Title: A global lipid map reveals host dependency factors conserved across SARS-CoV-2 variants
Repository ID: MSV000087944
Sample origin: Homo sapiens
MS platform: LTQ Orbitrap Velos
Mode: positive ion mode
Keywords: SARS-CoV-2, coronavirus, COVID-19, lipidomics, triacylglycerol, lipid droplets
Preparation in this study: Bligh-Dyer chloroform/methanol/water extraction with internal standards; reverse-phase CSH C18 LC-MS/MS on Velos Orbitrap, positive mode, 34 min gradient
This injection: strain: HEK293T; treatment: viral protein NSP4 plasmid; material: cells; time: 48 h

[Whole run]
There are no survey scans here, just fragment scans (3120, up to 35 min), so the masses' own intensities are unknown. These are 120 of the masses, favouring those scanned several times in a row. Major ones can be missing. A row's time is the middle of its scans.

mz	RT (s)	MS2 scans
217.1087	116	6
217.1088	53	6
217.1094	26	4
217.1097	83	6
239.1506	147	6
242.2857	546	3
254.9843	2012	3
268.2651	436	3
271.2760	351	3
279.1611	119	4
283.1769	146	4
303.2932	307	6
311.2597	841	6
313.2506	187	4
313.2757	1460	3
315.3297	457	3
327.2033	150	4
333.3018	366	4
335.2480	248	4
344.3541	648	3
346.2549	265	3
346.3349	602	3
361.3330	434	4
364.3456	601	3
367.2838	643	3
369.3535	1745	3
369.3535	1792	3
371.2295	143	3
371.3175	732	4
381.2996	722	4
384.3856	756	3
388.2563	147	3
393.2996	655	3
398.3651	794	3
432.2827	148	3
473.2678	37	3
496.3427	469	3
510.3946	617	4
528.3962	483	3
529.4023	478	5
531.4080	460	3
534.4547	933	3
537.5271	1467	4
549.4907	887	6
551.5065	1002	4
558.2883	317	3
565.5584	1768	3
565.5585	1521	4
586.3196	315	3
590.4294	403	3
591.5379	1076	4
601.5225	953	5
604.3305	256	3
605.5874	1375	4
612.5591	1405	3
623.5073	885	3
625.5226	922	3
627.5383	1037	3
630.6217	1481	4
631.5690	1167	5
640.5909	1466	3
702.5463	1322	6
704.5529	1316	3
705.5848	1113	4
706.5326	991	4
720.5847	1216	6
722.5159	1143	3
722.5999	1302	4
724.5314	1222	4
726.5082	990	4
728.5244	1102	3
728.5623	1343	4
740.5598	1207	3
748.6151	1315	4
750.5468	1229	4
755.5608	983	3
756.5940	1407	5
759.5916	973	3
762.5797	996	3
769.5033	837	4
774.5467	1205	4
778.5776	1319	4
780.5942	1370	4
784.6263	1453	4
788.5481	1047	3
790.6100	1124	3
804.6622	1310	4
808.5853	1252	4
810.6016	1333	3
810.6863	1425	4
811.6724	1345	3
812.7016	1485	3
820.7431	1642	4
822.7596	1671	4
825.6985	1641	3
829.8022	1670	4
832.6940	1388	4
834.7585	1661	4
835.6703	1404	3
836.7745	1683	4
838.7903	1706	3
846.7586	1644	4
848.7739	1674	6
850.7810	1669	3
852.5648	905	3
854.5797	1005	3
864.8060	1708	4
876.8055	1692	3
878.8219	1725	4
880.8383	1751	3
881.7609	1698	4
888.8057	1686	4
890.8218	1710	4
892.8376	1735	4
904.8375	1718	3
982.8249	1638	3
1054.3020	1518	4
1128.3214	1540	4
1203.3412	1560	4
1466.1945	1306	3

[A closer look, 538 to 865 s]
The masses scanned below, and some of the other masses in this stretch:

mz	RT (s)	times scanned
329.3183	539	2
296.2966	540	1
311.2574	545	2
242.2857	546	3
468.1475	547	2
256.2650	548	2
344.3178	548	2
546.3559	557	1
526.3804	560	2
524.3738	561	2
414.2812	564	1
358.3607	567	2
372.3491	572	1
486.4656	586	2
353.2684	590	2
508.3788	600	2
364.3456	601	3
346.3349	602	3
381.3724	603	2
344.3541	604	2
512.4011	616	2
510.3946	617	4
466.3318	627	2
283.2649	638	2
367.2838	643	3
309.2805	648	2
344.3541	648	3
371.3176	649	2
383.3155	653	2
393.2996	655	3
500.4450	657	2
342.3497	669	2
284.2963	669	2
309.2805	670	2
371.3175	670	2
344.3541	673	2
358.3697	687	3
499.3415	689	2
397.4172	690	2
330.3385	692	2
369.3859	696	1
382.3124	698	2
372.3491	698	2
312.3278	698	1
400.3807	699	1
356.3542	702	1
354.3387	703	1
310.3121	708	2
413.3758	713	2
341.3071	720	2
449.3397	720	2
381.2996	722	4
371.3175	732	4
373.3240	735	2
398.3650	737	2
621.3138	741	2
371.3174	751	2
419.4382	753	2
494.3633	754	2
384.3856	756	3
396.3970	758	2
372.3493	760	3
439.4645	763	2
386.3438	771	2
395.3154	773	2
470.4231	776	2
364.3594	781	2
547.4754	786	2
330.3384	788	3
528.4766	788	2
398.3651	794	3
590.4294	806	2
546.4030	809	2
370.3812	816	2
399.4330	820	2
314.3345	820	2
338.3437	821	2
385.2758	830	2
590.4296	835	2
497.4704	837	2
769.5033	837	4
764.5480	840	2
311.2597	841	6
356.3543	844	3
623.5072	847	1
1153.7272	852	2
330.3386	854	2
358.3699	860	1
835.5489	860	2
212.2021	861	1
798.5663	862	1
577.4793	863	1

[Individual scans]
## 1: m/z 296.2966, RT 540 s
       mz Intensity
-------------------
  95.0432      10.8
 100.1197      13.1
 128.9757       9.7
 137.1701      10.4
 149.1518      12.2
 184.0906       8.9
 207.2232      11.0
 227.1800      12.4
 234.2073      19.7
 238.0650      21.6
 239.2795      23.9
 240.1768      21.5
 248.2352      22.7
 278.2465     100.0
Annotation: Ion formula probably C19H38NO+. May be an in-source fragment. Much of the strong signal is not assigned to this ion.

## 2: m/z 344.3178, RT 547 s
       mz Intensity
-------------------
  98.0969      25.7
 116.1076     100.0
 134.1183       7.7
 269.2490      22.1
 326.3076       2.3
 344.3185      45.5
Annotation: Ion C20H42NO3+, likely [M+H]+ of C20H41NO3; structure open. Confidence 1.00. Likely class: Fatty Acyls.
Annotated peaks: m/z 344.3185 C20H42NO3+ (precursor); m/z 269.2490 C17H33O2+ (C3H9NO lost); m/z 134.1183 C6H16NO2+; m/z 116.1076 C6H14NO+; m/z 98.0969 C6H12N+
Possible structures for C20H41NO3 [M+H]+ (probability): N,N-bis(2-hydroxypropyl)tetradecanamide, CCCCCCCCCCCCCC(=O)N(CC(C)O)CC(C)O: 0.26; not listed: 0.74

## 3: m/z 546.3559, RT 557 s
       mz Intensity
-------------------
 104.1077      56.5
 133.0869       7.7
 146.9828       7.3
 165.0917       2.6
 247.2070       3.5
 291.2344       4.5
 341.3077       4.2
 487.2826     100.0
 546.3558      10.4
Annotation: C26H54NO7P, seen as [M+Na]+: LPC 18:0. Belongs to lysophosphatidylcholine.
Annotated peaks: m/z 546.3558 C26H54NNaO7P+ (precursor); m/z 487.2826 C23H45NaO7P+ (C3H9N lost); m/z 341.3077 C21H41O3+; m/z 146.9828 C2H5NaO4P+; m/z 104.1077 C5H14NO+

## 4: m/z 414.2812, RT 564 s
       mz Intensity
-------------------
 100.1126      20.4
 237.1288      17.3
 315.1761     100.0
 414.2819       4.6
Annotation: Ion C29H36NO+, likely [M+H]+ of C29H35NO; structure open. Confidence 0.98. Likely class: Benzene and substituted derivatives.
Annotated peaks: m/z 414.2819 C29H36NO+ (precursor); m/z 315.1761 C23H23O+ (C6H13N lost); m/z 237.1288 C17H17O+ (C12H19N lost); m/z 100.1126 C6H14N+

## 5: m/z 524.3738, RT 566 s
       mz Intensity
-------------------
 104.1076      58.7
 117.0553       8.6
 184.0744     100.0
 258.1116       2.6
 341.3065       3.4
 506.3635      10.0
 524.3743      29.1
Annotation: Comes out with scan 3, and the two masses fit one molecule, C26H54NO7P, as [M+Na]+ there and [M+H]+ here. LPC 18:0, C26H54NO7P, [M+H]+; lysophosphatidylcholine by its class-specific fragments. Branching and the place of the chain on the backbone are not determined.
Annotated peaks: m/z 524.3743 C26H55NO7P+ (precursor); m/z 506.3635 C26H53NO6P+ (H2O lost); m/z 184.0744 C5H15NO4P+; m/z 117.0553 C5H9O3+; m/z 104.1076 C5H14NO+

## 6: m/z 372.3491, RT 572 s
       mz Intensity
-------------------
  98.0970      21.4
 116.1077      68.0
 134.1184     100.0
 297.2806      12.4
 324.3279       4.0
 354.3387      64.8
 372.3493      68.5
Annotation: Ion C22H46NO3+, likely [M+H]+ of C22H45NO3; structure open. Confidence 0.99. Likely class: Fatty Acyls.
Annotated peaks: m/z 372.3493 C22H46NO3+ (precursor); m/z 354.3387 C22H44NO2+ (H2O lost); m/z 297.2806 C19H37O2+ (C3H9NO lost); m/z 134.1184 C6H16NO2+; m/z 116.1077 C6H14NO+; m/z 98.0970 C6H12N+
Possible structures for C22H45NO3 [M+H]+ (probability): N,N-bis(2-hydroxypropyl)hexadecanamide, CCCCCCCCCCCCCCCC(=O)N(CC(C)O)CC(C)O: 0.47; not listed: 0.53

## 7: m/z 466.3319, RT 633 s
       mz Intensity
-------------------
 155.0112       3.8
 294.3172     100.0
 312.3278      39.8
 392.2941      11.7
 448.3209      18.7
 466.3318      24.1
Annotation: Ion C23H49NO6P+, likely [M+H]+ of C23H48NO6P; structure open. Confidence 0.98. Likely class: Glycerophospholipids.
Annotated peaks: m/z 466.3318 C23H49NO6P+ (precursor); m/z 448.3209 C23H47NO5P+ (H2O lost); m/z 392.2941 C20H43NO4P+ (C3H6O2 lost); m/z 312.3278 C20H42NO+ (C3H7O5P lost); m/z 294.3172 C20H40N+ (C3H9O6P lost)

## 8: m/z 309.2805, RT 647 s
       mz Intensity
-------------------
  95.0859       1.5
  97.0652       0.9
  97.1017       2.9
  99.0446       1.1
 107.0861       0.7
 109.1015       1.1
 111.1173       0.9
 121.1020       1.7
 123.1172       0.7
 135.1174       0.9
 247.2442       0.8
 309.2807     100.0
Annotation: Ion formula C20H37O2+; adduct and structure open. Confidence 1.00.
Annotated peaks: m/z 309.2807 C20H37O2+ (precursor); m/z 247.2442 C18H31+ (C2H6O2 lost); m/z 135.1174 C10H15+ (C10H22O2 lost); m/z 123.1172 C9H15+ (C11H22O2 lost); m/z 121.1020 C9H13+ (C11H24O2 lost); m/z 111.1173 C8H15+ (C12H22O2 lost); m/z 109.1015 C8H13+; m/z 107.0861 C8H11+; m/z 99.0446 C5H7O2+; m/z 97.1017 C7H13+; m/z 97.0652 C6H9O+; m/z 95.0859 C7H11+

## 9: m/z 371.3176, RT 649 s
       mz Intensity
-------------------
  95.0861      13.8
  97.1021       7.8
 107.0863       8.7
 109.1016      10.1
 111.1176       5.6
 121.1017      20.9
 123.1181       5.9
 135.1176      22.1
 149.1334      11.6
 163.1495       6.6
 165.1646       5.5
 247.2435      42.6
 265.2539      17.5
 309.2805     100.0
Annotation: Ion C22H43O4+, likely [M+H]+ of C22H42O4; structure open. Confidence 0.99. Likely class: Fatty Acyls.
Annotated peaks: m/z 309.2805 C20H37O2+ (C2H6O2 lost); m/z 265.2539 C18H33O+ (C4H10O3 lost); m/z 165.1646 C12H21+; m/z 163.1495 C12H19+; m/z 149.1334 C11H17+; m/z 135.1176 C10H15+; m/z 123.1181 C9H15+; m/z 121.1017 C9H13+; m/z 111.1176 C8H15+; m/z 109.1016 C8H13+; m/z 107.0863 C8H11+; m/z 97.1021 C7H13+; m/z 95.0861 C7H11+
Possible structures for C22H42O4 [M+H]+ (probability): 2-(2-hydroxyethoxy)ethyl (Z)-octadec-9-enoate, CCCCCCCCC=CCCCCCCCC(=O)OCCOCCO: 0.48; not listed: 0.52

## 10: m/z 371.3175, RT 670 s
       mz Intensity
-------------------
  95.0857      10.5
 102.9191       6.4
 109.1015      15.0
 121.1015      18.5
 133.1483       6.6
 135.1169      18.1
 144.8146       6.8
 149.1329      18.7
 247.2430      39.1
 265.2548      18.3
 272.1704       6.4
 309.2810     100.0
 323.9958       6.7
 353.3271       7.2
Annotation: Ion C22H43O4+, likely [M+H]+ of C22H42O4; structure open. Confidence 0.96. Likely class: Fatty Acyls.
Annotated peaks: m/z 309.2810 C20H37O2+ (C2H6O2 lost); m/z 265.2548 C18H33O+ (C4H10O3 lost); m/z 149.1329 C11H17+; m/z 135.1169 C10H15+; m/z 121.1015 C9H13+; m/z 109.1015 C8H13+; m/z 95.0857 C7H11+
Possible structures for C22H42O4 [M+H]+ (probability): 2-(2-hydroxyethoxy)ethyl (Z)-octadec-9-enoate, CCCCCCCCC=CCCCCCCCC(=O)OCCOCCO: 0.48; not listed: 0.52

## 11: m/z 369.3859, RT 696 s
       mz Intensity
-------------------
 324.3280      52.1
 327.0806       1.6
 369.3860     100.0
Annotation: Ion C23H49N2O+, likely [M+H]+ of C23H48N2O; structure open. This scan alone may not settle the call. Confidence 0.88.
Annotated peaks: m/z 369.3860 C23H49N2O+ (precursor); m/z 324.3280 C21H42NO+ (C2H7N lost)
Possible structures for C23H48N2O [M+H]+ (probability): Stearamidopropyl dimethylamine, CCCCCCCCCCCCCCCCCC(=O)NCCCN(C)C: 0.44; N-[3-(dimethylamino)propyl]-16-methylheptadecanamide, CC(C)CCCCCCCCCCCCCCC(=O)NCCCN(C)C: 0.20; N-[1-(dimethylamino)propan-2-yl]octadecanamide, CCCCCCCCCCCCCCCCCC(=O)NC(C)CN(C)C: 0.06; not listed: 0.30

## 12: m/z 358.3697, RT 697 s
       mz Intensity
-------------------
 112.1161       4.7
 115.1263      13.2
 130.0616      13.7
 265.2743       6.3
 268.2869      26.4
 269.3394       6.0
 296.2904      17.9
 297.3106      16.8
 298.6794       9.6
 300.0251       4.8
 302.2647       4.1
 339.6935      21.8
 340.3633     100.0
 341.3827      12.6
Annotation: Ion formula probably C22H48NO2+.

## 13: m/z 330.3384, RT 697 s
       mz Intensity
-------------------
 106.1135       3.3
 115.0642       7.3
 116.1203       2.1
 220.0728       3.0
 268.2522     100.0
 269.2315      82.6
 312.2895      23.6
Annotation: Ion formula C20H44NO2+; adduct and structure open. This scan alone may not settle the call. Much of the strong signal is not assigned to this ion.

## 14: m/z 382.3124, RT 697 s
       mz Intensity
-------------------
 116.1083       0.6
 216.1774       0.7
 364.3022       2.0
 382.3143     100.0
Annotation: Ion C26H40NO+, likely [M+H]+ of C26H39NO; structure open. Confidence 0.73.
Annotated peaks: m/z 382.3143 C26H40NO+ (precursor); m/z 364.3022 C26H38N+ (H2O lost); m/z 116.1083 C6H14NO+
Possible structures for C26H39NO [M+H]+ (probability): CCCCCN(CCCCC)CC(O)c1cc2c(c3ccccc13)CCCC2: 0.37; CC(C)CCN(CCC(C)C)CC(O)c1cc2c(c3ccccc13)CCCC2: 0.04; CCCCCCCc1ccc(Nc2ccc(C(O)CCCCCC)cc2)cc1 (in silico): 0.03; CCCCCCCc1ccc(Nc2ccc(CCCCC(O)CC)cc2)cc1 (in silico): 0.03; not listed: 0.53

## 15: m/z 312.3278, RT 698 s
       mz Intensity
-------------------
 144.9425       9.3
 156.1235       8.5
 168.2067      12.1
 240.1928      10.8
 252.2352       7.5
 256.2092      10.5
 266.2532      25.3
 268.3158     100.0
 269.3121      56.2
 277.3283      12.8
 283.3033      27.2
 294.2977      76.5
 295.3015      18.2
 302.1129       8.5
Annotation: Ion formula probably C20H42NO+. Much of the strong signal is not assigned to this ion.

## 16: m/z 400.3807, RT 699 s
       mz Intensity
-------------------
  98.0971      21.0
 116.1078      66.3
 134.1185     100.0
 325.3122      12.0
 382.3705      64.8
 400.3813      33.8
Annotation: Ion C24H50NO3+, likely [M+H]+ of C24H49NO3; structure open. Confidence 0.99. Likely class: Fatty Acyls.
Annotated peaks: m/z 400.3813 C24H50NO3+ (precursor); m/z 382.3705 C24H48NO2+ (H2O lost); m/z 325.3122 C21H41O2+ (C3H9NO lost); m/z 134.1185 C6H16NO2+; m/z 116.1078 C6H14NO+; m/z 98.0971 C6H12N+
Possible structures for C24H49NO3 [M+H]+ (probability): N,N-bis(2-hydroxypropyl)octadecanamide, CCCCCCCCCCCCCCCCCC(=O)N(CC(C)O)CC(C)O: 0.23; not listed: 0.77

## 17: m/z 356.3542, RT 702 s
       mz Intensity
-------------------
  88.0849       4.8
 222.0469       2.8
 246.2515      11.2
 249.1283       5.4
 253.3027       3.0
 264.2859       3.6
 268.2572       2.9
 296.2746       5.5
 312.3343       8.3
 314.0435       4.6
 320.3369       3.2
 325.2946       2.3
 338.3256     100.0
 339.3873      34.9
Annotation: Ion formula C22H46NO2+; adduct and structure open. Much of the strong signal is not assigned to this ion.

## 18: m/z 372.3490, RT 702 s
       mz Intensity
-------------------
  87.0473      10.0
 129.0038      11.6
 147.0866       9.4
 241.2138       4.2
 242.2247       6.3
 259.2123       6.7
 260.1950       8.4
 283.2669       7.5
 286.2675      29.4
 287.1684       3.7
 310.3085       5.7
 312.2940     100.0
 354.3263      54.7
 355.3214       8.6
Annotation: Ion formula probably C22H46NO3+. Much of the strong signal is not assigned to this ion.

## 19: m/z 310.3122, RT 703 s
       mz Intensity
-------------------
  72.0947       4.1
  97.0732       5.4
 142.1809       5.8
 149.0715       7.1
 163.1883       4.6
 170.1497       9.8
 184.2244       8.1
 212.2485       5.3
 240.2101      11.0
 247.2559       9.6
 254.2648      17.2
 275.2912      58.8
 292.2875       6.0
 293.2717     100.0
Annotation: Ion formula probably C20H40NO+.

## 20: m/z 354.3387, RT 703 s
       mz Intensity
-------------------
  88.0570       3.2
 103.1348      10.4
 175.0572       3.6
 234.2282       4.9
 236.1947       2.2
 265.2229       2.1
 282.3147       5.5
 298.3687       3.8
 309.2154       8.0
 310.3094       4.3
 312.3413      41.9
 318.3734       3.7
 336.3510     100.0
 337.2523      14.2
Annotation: Ion formula probably C22H44NO2+. This scan alone may not settle the call. Much of the strong signal is not assigned to this ion.

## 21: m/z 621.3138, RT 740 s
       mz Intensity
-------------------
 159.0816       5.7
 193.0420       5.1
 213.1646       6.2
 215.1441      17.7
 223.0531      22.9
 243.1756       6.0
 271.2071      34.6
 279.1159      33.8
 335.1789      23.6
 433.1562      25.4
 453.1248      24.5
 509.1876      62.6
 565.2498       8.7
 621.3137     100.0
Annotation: Ion C33H51O7P2+, likely [M+H]+ of C33H50O7P2; structure open. Confidence 0.96. Likely class: Benzene and substituted derivatives.
Annotated peaks: m/z 621.3137 C33H51O7P2+ (precursor); m/z 565.2498 C29H43O7P2+ (C4H8 lost); m/z 509.1876 C25H35O7P2+ (C8H16 lost); m/z 453.1248 C21H27O7P2+ (C12H24 lost); m/z 433.1562 C19H31O7P2+ (C14H20 lost); m/z 335.1789 C19H28O3P+; m/z 279.1159 C15H20O3P+; m/z 271.2071 C19H27O+; m/z 243.1756 C17H23O+; m/z 223.0531 C11H12O3P+; m/z 215.1441 C15H19O+; m/z 213.1646 C16H21+; m/z 159.0816 C11H11O+

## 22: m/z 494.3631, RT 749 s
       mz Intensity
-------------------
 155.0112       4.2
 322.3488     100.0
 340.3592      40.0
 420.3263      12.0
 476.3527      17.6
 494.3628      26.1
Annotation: [M+H]+ of LPE O-20:1, C25H52NO6P. Confidence 0.91.
Annotated peaks: m/z 494.3628 C25H53NO6P+ (precursor); m/z 476.3527 C25H51NO5P+ (H2O lost); m/z 420.3263 C22H47NO4P+ (C3H6O2 lost); m/z 340.3592 C22H46NO+ (C3H7O5P lost); m/z 322.3488 C22H44N+ (C3H9O6P lost); m/z 155.0112 C3H8O5P+

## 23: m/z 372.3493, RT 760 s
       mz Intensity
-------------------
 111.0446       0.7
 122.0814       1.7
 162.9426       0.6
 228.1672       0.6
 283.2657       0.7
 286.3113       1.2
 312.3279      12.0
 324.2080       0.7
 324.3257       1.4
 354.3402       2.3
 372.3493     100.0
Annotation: Ion formula C22H46NO3+; adduct and structure open. Confidence 1.00.
Annotated peaks: m/z 372.3493 C22H46NO3+ (precursor); m/z 312.3279 C20H42NO+ (C2H4O2 lost); m/z 286.3113 C18H40NO+ (C4H6O2 lost); m/z 283.2657 C18H35O2+ (C4H11NO lost); m/z 122.0814 C4H12NO3+; m/z 111.0446 C6H7O2+
Possible structures for C22H45NO3 [M+H]+ (probability): N,N-bis(2-hydroxyethyl)octadec-9-en-1-amine oxide, CCCCCCCCC=CCCCCCCCC[N+]([O-])(CCO)CCO: 0.24; not listed: 0.76

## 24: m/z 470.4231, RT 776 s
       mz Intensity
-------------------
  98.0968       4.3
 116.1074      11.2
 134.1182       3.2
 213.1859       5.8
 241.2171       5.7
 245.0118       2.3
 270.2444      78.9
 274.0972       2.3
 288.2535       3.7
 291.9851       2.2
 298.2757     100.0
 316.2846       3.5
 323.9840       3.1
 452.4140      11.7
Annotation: Ion C28H56NO4+, likely [M+H]+ of C28H55NO4; structure open. Confidence 0.99. Likely class: Fatty Acyls.
Annotated peaks: m/z 452.4140 C28H54NO3+ (H2O lost); m/z 298.2757 C18H36NO2+ (C10H20O2 lost); m/z 270.2444 C16H32NO2+; m/z 241.2171 C15H29O2+; m/z 213.1859 C13H25O2+; m/z 116.1074 C6H14NO+; m/z 98.0968 C6H12N+

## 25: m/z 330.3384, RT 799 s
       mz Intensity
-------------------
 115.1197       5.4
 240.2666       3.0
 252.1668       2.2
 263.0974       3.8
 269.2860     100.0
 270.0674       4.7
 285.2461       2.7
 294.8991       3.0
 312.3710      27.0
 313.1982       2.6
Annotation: Ion formula C20H44NO2+; adduct and structure open. Confidence 0.98.
Annotated peaks: m/z 269.2860 C18H37O+ (C2H7NO lost)

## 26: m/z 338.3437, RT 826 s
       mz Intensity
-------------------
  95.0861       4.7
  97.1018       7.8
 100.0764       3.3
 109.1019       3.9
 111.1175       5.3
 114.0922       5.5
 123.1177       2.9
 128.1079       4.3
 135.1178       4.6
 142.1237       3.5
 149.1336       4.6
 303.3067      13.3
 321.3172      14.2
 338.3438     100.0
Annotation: Lipid FA 22:1 amide (C22H43NO, [M+H]+), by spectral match. Double-bond position and branching are not determined. (fatty acid amide).
Annotated peaks: m/z 338.3438 C22H44NO+ (precursor); m/z 321.3172 C22H41O+ (NH3 lost); m/z 303.3067 C22H39+ (H2O + NH3 lost); m/z 149.1336 C11H17+; m/z 142.1237 C8H16NO+ (C14H28 lost); m/z 135.1178 C10H15+; m/z 128.1079 C7H14NO+; m/z 123.1177 C9H15+; m/z 114.0922 C6H12NO+; m/z 111.1175 C8H15+; m/z 109.1019 C8H13+; m/z 97.1018 C7H13+

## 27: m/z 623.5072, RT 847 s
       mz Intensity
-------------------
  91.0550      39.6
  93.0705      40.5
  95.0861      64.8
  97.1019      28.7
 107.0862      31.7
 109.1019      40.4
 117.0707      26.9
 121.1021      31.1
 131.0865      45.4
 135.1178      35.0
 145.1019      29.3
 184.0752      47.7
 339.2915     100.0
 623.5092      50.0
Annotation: Fragments with one fitting formula: 145.1019 C11H13+, 135.1178 C10H15+, 131.0865 C10H11+, 121.1021 C9H13+, 117.0707 C9H9+, 109.1019 C8H13+, 107.0862 C8H11+, 97.1019 C7H13+, 95.0861 C7H11+, 93.0705 C7H9+, 91.0550 C7H7+.

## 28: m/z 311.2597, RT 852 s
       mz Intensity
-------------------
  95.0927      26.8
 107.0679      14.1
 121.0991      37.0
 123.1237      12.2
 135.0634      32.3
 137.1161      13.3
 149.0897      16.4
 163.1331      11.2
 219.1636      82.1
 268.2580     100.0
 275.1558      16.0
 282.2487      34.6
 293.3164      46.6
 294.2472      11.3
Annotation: Ion formula probably C19H35O3+. Much of the strong signal is not assigned to this ion.

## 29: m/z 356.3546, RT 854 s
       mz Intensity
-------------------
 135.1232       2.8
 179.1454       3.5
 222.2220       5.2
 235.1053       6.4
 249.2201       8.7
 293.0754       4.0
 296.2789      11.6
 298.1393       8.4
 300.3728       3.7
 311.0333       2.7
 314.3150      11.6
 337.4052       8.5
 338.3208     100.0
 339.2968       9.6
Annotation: Ion formula probably C22H46NO2+. Confidence 0.86.

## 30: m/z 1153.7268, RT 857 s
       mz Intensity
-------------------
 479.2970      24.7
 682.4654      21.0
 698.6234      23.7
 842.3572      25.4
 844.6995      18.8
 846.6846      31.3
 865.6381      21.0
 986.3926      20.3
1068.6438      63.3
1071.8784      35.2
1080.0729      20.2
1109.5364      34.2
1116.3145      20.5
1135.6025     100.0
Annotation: Ion formula probably C57H105N2O21+. This ion alone may not settle the call.

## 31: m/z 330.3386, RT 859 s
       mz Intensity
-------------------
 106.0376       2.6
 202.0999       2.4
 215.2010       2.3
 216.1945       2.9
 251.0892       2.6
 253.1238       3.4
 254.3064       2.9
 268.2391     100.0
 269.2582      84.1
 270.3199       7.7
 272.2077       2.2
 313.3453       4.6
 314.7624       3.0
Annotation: Ion formula probably C20H44NO2+. Much of the strong signal is not assigned to this ion.

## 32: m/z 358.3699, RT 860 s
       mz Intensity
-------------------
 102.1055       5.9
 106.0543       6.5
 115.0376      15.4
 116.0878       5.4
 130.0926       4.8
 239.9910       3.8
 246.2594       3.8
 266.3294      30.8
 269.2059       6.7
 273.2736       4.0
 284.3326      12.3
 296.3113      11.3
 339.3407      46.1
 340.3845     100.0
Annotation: Ion formula probably C22H48NO2+.

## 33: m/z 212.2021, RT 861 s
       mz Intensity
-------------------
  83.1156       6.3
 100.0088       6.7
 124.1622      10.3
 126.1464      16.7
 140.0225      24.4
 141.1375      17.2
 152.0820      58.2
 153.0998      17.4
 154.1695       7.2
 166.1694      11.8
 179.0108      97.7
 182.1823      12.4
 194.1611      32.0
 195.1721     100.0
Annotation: Ion formula probably C13H26NO+. Much of the strong signal is not assigned to this ion.

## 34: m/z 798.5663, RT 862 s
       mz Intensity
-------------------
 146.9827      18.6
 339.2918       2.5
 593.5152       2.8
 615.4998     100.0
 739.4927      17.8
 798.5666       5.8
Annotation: Ion C42H82NNaO9P+, likely [M+Na]+ of C42H82NO9P; structure open. Confidence 0.76.
Annotated peaks: m/z 798.5666 C42H82NNaO9P+ (precursor); m/z 739.4927 C39H73NaO9P+ (C3H9N lost); m/z 615.4998 C37H68NaO5+ (C5H14NO4P lost); m/z 146.9827 C2H5NaO4P+

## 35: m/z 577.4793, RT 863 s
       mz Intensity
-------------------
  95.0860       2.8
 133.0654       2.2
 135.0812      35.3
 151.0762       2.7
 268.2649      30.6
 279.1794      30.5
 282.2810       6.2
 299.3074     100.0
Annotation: Best formula C35H64N2O2S as [M+H]+; not identified further.
Annotated peaks: m/z 299.3074 C18H39N2O+; m/z 282.2810 C18H36NO+; m/z 279.1794 C17H27OS+; m/z 268.2649 C17H34NO+; m/z 135.0812 C9H11O+

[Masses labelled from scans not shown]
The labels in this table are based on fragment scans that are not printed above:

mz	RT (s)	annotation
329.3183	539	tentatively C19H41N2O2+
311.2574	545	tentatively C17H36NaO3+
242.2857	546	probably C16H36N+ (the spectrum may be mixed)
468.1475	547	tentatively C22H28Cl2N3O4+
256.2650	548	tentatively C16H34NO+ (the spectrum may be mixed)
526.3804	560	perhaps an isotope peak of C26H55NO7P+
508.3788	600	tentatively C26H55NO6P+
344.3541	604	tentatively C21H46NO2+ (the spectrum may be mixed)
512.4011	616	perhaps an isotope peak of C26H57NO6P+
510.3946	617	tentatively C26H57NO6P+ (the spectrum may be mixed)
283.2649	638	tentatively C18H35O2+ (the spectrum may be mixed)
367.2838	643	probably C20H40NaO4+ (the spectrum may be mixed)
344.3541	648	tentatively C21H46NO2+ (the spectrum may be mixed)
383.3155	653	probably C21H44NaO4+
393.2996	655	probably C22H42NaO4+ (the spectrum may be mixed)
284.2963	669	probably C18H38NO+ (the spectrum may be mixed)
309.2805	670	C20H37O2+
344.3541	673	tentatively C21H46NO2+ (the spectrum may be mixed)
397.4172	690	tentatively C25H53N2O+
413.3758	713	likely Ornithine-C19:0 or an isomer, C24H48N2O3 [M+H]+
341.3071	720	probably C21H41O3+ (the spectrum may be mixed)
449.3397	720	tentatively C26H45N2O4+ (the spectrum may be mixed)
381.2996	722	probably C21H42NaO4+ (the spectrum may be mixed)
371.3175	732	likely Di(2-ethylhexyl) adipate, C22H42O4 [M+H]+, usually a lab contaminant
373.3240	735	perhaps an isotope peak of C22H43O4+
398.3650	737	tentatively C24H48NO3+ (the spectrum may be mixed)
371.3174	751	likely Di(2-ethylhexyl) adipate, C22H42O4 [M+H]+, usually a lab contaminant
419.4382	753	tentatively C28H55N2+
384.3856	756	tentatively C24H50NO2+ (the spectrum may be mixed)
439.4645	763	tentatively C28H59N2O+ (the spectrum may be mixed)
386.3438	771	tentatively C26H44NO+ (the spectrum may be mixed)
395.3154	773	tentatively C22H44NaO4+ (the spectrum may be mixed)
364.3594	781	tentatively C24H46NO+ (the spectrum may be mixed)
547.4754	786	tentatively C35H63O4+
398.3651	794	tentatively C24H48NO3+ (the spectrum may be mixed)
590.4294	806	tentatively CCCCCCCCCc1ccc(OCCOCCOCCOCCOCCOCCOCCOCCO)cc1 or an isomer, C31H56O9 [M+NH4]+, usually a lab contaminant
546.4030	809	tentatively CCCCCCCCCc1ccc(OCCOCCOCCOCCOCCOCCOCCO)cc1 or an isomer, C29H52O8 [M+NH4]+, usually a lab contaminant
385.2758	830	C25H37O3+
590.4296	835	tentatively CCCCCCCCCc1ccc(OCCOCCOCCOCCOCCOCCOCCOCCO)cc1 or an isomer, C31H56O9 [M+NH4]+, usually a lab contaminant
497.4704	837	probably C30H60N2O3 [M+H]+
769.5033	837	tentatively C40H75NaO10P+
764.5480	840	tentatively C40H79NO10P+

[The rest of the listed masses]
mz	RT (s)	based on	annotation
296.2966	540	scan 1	tentatively C19H38NO+ (the spectrum may be mixed)
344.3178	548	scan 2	probably C20H41NO3 [M+H]+
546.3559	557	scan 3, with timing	probably [M+Na]+ of the molecule that gives 524.3738 (LPC 18:0)
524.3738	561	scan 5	LPC 18:0, C26H54NO7P [M+H]+
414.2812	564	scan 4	probably C29H35NO [M+H]+
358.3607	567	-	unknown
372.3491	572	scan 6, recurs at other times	probably C22H45NO3 [M+H]+ (perhaps background, or a peak's tail)
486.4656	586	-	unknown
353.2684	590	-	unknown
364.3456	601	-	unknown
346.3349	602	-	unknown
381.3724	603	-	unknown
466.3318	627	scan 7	probably C23H48NO6P [M+H]+
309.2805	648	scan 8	C20H37O2+
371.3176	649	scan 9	probably C22H42O4 [M+H]+
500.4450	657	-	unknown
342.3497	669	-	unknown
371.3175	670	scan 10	probably C22H42O4 [M+H]+
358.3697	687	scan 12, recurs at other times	tentatively C22H48NO2+ (perhaps background, or a peak's tail)
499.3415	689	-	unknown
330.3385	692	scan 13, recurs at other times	probably C20H44NO2+ (the spectrum may be mixed) (perhaps background, or a peak's tail)
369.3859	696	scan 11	probably C23H48N2O [M+H]+
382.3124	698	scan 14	probably C26H39NO [M+H]+
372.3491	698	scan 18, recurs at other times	tentatively C22H46NO3+ (the spectrum may be mixed) (perhaps background, or a peak's tail)
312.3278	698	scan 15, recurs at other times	tentatively C20H42NO+ (the spectrum may be mixed) (perhaps background, or a peak's tail)
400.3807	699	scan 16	probably C24H49NO3 [M+H]+
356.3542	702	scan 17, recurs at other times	probably C22H46NO2+ (the spectrum may be mixed) (perhaps background, or a peak's tail)
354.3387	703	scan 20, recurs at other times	tentatively C22H44NO2+ (the spectrum may be mixed) (perhaps background, or a peak's tail)
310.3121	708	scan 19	tentatively C20H40NO+
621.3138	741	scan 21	probably C33H50O7P2 [M+H]+
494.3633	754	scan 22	LPE O-20:1, C25H52NO6P [M+H]+
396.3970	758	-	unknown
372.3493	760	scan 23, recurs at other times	C22H46NO3+ (perhaps background, or a peak's tail)
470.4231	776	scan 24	probably C28H55NO4 [M+H]+
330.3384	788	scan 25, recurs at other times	C20H44NO2+ (perhaps background, or a peak's tail)
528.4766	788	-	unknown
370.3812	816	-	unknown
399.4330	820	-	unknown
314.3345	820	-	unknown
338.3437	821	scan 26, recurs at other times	putatively FA 22:1 amide, C22H43NO [M+H]+, usually a lab contaminant (perhaps background, or a peak's tail)
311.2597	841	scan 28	tentatively C19H35O3+ (the spectrum may be mixed)
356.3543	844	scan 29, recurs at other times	tentatively C22H46NO2+ (perhaps background, or a peak's tail)
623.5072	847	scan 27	unknown
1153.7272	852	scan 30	tentatively C57H105N2O21+
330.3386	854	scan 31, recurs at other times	tentatively C20H44NO2+ (the spectrum may be mixed) (perhaps background, or a peak's tail)
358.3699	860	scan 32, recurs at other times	tentatively C22H48NO2+ (perhaps background, or a peak's tail)
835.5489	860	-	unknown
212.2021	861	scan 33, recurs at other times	tentatively C13H26NO+ (the spectrum may be mixed) (perhaps background, or a peak's tail)
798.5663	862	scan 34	probably C42H82NO9P [M+Na]+
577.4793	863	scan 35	probably C35H64N2O2S [M+H]+

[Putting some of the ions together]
- At 561 s, 2 masses probably come from one molecule, LPC 18:0 (C26H54NO7P): 524.3738 [M+H]+ and 546.3559 [M+Na]+.